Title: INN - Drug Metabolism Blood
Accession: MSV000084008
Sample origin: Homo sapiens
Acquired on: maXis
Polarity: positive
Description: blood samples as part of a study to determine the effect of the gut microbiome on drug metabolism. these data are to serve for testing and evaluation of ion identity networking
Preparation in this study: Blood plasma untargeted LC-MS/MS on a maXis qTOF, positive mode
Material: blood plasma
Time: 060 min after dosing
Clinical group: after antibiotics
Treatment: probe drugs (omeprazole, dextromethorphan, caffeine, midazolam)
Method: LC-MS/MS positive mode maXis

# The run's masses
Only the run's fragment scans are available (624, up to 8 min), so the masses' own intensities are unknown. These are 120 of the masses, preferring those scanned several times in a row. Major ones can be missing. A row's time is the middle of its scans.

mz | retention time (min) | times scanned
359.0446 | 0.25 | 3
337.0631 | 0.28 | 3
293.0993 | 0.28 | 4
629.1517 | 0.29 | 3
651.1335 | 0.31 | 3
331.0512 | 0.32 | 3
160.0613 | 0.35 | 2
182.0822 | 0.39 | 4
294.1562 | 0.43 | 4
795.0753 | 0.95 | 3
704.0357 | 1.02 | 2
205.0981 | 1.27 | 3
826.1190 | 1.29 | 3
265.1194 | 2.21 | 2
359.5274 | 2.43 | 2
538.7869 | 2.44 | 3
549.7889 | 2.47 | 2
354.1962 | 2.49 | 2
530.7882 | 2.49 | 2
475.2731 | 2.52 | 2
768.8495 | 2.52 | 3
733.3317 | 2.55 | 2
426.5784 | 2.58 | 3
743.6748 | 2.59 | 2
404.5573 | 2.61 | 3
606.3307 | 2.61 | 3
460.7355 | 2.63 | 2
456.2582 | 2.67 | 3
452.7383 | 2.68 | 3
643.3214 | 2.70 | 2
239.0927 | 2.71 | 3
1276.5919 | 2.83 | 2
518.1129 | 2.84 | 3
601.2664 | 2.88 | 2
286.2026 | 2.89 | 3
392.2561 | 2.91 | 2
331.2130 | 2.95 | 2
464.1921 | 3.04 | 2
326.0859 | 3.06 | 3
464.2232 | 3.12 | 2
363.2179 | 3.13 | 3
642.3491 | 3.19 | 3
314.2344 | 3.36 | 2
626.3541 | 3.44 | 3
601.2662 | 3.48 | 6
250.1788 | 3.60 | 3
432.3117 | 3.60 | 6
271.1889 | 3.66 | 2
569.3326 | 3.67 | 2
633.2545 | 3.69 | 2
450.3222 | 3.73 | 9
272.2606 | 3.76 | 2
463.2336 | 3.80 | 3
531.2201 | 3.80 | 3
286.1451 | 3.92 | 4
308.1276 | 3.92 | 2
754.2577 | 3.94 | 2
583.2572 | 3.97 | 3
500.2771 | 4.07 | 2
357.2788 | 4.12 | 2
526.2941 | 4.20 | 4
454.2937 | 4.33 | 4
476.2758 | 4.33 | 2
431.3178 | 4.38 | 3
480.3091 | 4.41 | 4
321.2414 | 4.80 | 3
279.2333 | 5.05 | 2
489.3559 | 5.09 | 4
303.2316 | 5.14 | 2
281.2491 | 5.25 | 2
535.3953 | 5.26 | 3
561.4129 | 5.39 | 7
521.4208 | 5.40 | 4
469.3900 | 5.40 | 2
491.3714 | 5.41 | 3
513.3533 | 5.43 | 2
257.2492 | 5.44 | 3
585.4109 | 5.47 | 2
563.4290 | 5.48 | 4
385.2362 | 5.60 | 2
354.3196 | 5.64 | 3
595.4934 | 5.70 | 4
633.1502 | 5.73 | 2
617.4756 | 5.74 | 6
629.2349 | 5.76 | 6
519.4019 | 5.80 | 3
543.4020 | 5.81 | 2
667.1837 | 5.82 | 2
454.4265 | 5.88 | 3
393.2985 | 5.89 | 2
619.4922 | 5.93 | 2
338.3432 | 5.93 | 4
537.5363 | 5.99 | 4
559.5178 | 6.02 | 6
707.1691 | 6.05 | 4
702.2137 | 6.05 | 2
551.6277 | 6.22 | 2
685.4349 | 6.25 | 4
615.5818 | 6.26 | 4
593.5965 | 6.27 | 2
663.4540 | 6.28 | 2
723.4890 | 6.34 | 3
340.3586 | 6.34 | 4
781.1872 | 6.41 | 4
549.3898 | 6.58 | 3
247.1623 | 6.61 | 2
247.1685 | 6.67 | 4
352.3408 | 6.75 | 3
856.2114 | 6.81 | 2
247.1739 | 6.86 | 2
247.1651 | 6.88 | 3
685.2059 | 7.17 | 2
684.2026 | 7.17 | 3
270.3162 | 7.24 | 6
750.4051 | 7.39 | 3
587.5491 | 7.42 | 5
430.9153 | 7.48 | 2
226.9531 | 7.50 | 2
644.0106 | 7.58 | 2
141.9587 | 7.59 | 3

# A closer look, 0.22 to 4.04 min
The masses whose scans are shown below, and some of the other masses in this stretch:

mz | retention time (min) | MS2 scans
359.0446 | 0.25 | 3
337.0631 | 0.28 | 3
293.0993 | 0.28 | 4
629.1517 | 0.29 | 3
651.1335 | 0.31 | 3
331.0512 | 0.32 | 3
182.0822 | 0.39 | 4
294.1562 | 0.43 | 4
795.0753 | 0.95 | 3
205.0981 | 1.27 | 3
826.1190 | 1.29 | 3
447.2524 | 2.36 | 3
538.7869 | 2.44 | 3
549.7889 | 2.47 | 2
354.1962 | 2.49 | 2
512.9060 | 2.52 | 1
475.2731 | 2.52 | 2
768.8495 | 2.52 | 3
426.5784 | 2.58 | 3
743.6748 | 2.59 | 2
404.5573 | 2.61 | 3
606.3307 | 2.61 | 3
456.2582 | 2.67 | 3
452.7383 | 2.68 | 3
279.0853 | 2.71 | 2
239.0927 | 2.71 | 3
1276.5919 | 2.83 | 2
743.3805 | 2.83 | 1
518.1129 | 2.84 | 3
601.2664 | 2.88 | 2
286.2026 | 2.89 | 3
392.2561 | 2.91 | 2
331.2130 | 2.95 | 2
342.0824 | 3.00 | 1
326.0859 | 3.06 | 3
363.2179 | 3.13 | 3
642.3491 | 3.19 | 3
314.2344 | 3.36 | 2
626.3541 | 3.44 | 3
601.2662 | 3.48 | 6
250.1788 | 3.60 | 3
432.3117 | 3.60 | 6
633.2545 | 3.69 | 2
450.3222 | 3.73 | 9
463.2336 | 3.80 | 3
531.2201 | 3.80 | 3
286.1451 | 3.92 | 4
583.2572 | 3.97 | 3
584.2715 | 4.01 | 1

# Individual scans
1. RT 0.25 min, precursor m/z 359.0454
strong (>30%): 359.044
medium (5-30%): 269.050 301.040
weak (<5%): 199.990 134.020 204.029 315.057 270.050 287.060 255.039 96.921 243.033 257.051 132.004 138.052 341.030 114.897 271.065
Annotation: Precursor loses CO2 to 315.057. Formula candidates: C15H11N4O5S+, score 0.10. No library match.

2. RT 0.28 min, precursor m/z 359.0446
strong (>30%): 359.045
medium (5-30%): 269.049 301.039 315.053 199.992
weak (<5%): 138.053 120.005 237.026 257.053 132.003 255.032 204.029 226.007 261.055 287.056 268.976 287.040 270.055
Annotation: Precursor loses CO2 to 315.053. Formula candidates: C15H11N4O5S+, score 0.13. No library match.

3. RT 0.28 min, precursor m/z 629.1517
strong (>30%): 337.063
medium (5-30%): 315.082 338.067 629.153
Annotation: Formula candidates: C30H29O15+, score 0.38. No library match.

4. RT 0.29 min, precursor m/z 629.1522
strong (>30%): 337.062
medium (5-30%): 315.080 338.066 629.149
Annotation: Formula candidates: C30H29O15+, score 0.34. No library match.

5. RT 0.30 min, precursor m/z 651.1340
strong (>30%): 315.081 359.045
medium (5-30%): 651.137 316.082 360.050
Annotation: Formula candidates: C30H28NaO15+, score 0.12. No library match.

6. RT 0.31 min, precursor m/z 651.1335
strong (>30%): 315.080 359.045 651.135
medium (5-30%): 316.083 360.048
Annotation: Formula candidates: C25H32O18P+, score 0.21. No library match.

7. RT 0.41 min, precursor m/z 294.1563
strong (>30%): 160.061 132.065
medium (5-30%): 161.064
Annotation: Likely formula C12H23NO7 ([M+H]+, ion C12H24NO7+). (p = 0.77). Likely class: Carboxylic acids and derivatives.
Assigned peaks: 132.065 C5H10NO3+ loss of C7H14O4; 160.061 C6H10NO4+ loss of C6H14O3

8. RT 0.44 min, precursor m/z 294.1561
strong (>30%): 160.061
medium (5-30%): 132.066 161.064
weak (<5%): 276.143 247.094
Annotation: Likely formula C12H23NO7 ([M+H]+, ion C12H24NO7+). (p = 0.77).
Assigned peaks: 132.066 C5H10NO3+ loss of C7H14O4; 160.061 C6H10NO4+ loss of C6H14O3; 276.143 C12H22NO6+ loss of H2O

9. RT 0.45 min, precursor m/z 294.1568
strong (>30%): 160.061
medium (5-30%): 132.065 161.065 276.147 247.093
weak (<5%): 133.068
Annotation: Likely formula C12H23NO7 ([M+H]+, ion C12H24NO7+). (p = 0.77). Likely class: Carboxylic acids and derivatives.
Assigned peaks: 132.065 C5H10NO3+ loss of C7H14O4; 160.061 C6H10NO4+ loss of C6H14O3; 276.147 C12H22NO6+ loss of H2O

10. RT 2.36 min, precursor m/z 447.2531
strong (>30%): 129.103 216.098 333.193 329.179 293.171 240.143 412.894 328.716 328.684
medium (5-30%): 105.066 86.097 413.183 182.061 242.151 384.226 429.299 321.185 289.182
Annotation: Small ions: 86.097 C5H12N+. Often a marker: 86.097 (leucine or isoleucine immonium); isomers are possible. Formula: undetermined. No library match.

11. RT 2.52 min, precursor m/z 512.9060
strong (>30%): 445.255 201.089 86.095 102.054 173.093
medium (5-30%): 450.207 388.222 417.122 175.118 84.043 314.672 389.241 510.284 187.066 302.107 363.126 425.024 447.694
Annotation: Small ions: 102.054 C4H8NO2+, 86.095 C5H12N+. Often a marker: 86.095 (leucine or isoleucine immonium); isomers are possible. Formula: undetermined. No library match.

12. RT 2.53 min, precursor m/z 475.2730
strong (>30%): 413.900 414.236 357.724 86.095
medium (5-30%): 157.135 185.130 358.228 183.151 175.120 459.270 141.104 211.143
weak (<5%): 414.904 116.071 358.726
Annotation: Small ions: 141.104 C7H13N2O+, 86.095 C5H12N+. Often a marker: 86.095 (leucine or isoleucine immonium); isomers are possible. Formula: undetermined. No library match.

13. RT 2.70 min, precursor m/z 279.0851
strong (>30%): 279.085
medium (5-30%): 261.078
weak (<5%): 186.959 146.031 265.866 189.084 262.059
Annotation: Tentative composition C12H16NaO6+. A better scan would help confirm this.

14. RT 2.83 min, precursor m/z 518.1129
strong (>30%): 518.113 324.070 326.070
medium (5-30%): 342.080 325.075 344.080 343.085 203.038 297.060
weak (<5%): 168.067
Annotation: Tentatively 1-hydroxymidazolam beta-glucuronide, O=C(O)C1OC(OCc2ncc3n2-c2ccc(Cl)cc2C(c2ccccc2F)=NC3)C(O)C(O)C1O or a related isomer (C24H21ClFN3O7, [M+H]+). (p = 0.66).
Assigned peaks: 297.060 C17H11ClFN2+; 342.080 C18H14ClFN3O+ loss of C6H8O6; 518.113 C24H22ClFN3O7+ precursor

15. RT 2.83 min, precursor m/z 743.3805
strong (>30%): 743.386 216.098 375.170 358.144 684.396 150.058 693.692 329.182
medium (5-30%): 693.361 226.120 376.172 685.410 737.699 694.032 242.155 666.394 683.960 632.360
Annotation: Formula: undetermined. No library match.

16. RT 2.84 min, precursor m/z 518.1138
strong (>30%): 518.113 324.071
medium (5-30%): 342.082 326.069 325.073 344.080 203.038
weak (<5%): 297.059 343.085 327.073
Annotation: Tentatively 1-hydroxymidazolam beta-glucuronide, O=C(O)C1OC(OCc2ncc3n2-c2ccc(Cl)cc2C(c2ccccc2F)=NC3)C(O)C(O)C1O or a related isomer (C24H21ClFN3O7, [M+H]+). (p = 0.67).
Assigned peaks: 342.082 C18H14ClFN3O+ loss of C6H8O6; 518.113 C24H22ClFN3O7+ precursor

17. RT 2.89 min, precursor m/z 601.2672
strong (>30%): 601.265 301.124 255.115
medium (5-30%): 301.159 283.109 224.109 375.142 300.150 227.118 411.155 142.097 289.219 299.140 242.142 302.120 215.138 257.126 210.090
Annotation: Likely formula C33H36N4O7 ([M+H]+, ion C33H37N4O7+). (p = 0.84). Likely class: Tetrapyrroles and derivatives. A better scan would help confirm this.
Assigned peaks: 142.097 C6H12N3O+; 215.138 C10H19N2O3+; 224.109 C15H14NO+; 227.118 C14H15N2O+; 289.219 C19H29O2+; 300.150 C20H18N3+; 301.124 C21H17O2+; 301.159 C22H21O+; 302.120 C20H16NO2+; 601.265 C33H37N4O7+ precursor

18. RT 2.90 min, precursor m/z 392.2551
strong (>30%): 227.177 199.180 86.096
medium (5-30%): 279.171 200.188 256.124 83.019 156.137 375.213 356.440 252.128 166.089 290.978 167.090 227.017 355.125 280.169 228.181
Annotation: Tentatively Leu-Leu-Phe, CC(C)CC(N)C(=O)NC(CC(C)C)C(=O)NC(Cc1ccccc1)C(=O)O or a related isomer (C21H33N3O4, [M+H]+). (p = 0.52). Likely class: Polypeptides.
Structure candidates for C21H33N3O4 [M+H]+, most likely first: Leu-Leu-Phe, CC(C)CC(N)C(=O)NC(CC(C)C)C(=O)NC(Cc1ccccc1)C(=O)O, p=6%; Ile-Leu-Phe, CCC(C)C(N)C(=O)NC(CC(C)C)C(=O)NC(Cc1ccccc1)C(=O)O, p=6%; Ile-Ile-Phe, CCC(C)C(N)C(=O)NC(C(=O)NC(Cc1ccccc1)C(=O)O)C(C)CC, p=4%; Leu-Ile-Phe, CCC(C)C(NC(=O)C(N)CC(C)C)C(=O)NC(Cc1ccccc1)C(=O)O, p=4%; not listed, p=80%
Assigned peaks: 86.096 C5H12N+; 156.137 C9H18NO+; 199.180 C11H23N2O+ loss of C10H11NO3; 279.171 C15H23N2O3+ loss of C6H11NO

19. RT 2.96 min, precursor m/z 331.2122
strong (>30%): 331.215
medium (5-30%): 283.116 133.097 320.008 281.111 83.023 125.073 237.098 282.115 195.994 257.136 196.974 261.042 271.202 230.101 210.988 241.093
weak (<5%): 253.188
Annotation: Small ions: 125.073 C6H9N2O+, 83.023 C3H3N2O+. Formula: undetermined. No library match.

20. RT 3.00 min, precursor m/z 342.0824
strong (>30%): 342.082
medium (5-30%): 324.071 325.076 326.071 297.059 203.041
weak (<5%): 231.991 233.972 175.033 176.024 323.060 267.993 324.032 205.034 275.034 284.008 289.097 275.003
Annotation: [M+H]+ of C18H13ClFN3O, probably alpha-Hydroxymidazolam, OCc1ncc2n1-c1ccc(Cl)cc1C(c1ccccc1F)=NC2. (p = 0.71).
Structure candidates for C18H13ClFN3O [M+H]+, most likely first: alpha-Hydroxymidazolam, OCc1ncc2n1-c1ccc(Cl)cc1C(c1ccccc1F)=NC2, p=71%; 4-hydroxymidazolam, Cc1ncc2n1-c1ccc(Cl)cc1C(c1ccccc1F)=NC2O, p=9%; not listed, p=20%
Assigned peaks: 175.033 C8H9ClFO+ loss of C10H5N3; 297.059 C17H11ClFN2+ loss of CH3NO; 324.071 C18H12ClFN3+ loss of H2O; 342.082 C18H14ClFN3O+ precursor

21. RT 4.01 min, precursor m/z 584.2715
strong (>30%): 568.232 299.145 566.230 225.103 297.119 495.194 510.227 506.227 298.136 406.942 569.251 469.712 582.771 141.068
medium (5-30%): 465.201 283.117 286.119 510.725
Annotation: Precursor loses C6H6 to 506.227. Formula: undetermined. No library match.

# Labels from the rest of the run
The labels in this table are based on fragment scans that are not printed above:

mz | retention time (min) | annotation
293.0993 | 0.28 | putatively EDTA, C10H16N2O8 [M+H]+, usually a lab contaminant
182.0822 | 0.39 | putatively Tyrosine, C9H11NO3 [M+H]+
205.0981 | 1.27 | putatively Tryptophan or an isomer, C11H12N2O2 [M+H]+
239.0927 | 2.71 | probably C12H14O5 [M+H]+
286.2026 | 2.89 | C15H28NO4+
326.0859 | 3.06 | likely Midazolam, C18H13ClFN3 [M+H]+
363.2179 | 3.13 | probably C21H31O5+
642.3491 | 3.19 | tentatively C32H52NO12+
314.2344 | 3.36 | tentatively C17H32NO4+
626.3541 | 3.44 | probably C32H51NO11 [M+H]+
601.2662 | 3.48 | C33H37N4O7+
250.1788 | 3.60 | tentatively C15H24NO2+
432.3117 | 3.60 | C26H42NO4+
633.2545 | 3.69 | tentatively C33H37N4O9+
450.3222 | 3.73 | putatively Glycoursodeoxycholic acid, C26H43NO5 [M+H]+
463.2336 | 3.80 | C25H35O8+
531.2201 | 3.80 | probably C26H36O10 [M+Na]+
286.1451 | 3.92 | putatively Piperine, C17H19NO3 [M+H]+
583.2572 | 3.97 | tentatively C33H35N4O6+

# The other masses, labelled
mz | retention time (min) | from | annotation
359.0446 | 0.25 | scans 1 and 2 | not assigned
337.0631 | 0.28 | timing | probably [M+2Na-H]+ of the molecule that gives 293.0993 (putatively EDTA), usually a lab contaminant
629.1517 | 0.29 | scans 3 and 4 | not assigned
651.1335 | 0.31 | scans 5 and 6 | not assigned
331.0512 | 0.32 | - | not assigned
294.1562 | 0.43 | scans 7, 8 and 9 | probably C12H23NO7 [M+H]+
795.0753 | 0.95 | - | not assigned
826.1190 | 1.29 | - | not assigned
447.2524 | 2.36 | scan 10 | not assigned
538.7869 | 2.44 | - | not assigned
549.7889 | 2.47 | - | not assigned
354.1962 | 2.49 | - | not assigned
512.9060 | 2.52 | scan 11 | not assigned
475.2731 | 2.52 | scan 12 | not assigned
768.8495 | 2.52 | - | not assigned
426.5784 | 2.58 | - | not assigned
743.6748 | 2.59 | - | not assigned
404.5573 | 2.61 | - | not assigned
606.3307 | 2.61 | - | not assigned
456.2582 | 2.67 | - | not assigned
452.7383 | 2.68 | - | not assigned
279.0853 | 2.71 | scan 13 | tentatively C12H16NaO6+
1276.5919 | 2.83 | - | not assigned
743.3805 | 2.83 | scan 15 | not assigned
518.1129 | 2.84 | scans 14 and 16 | tentatively 1-hydroxymidazolam beta-glucuronide or an isomer, C24H21ClFN3O7 [M+H]+
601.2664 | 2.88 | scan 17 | probably C33H36N4O7 [M+H]+
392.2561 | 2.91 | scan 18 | tentatively Leu-Leu-Phe or an isomer, C21H33N3O4 [M+H]+
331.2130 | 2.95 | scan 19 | not assigned
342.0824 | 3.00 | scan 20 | likely alpha-Hydroxymidazolam, C18H13ClFN3O [M+H]+
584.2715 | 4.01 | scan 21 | not assigned

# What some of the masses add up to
- At 0.28 min, 2 masses probably come from one molecule, putatively EDTA (C10H16N2O8), usually a lab contaminant: 293.0993 [M+H]+ and 337.0631 [M+2Na-H]+.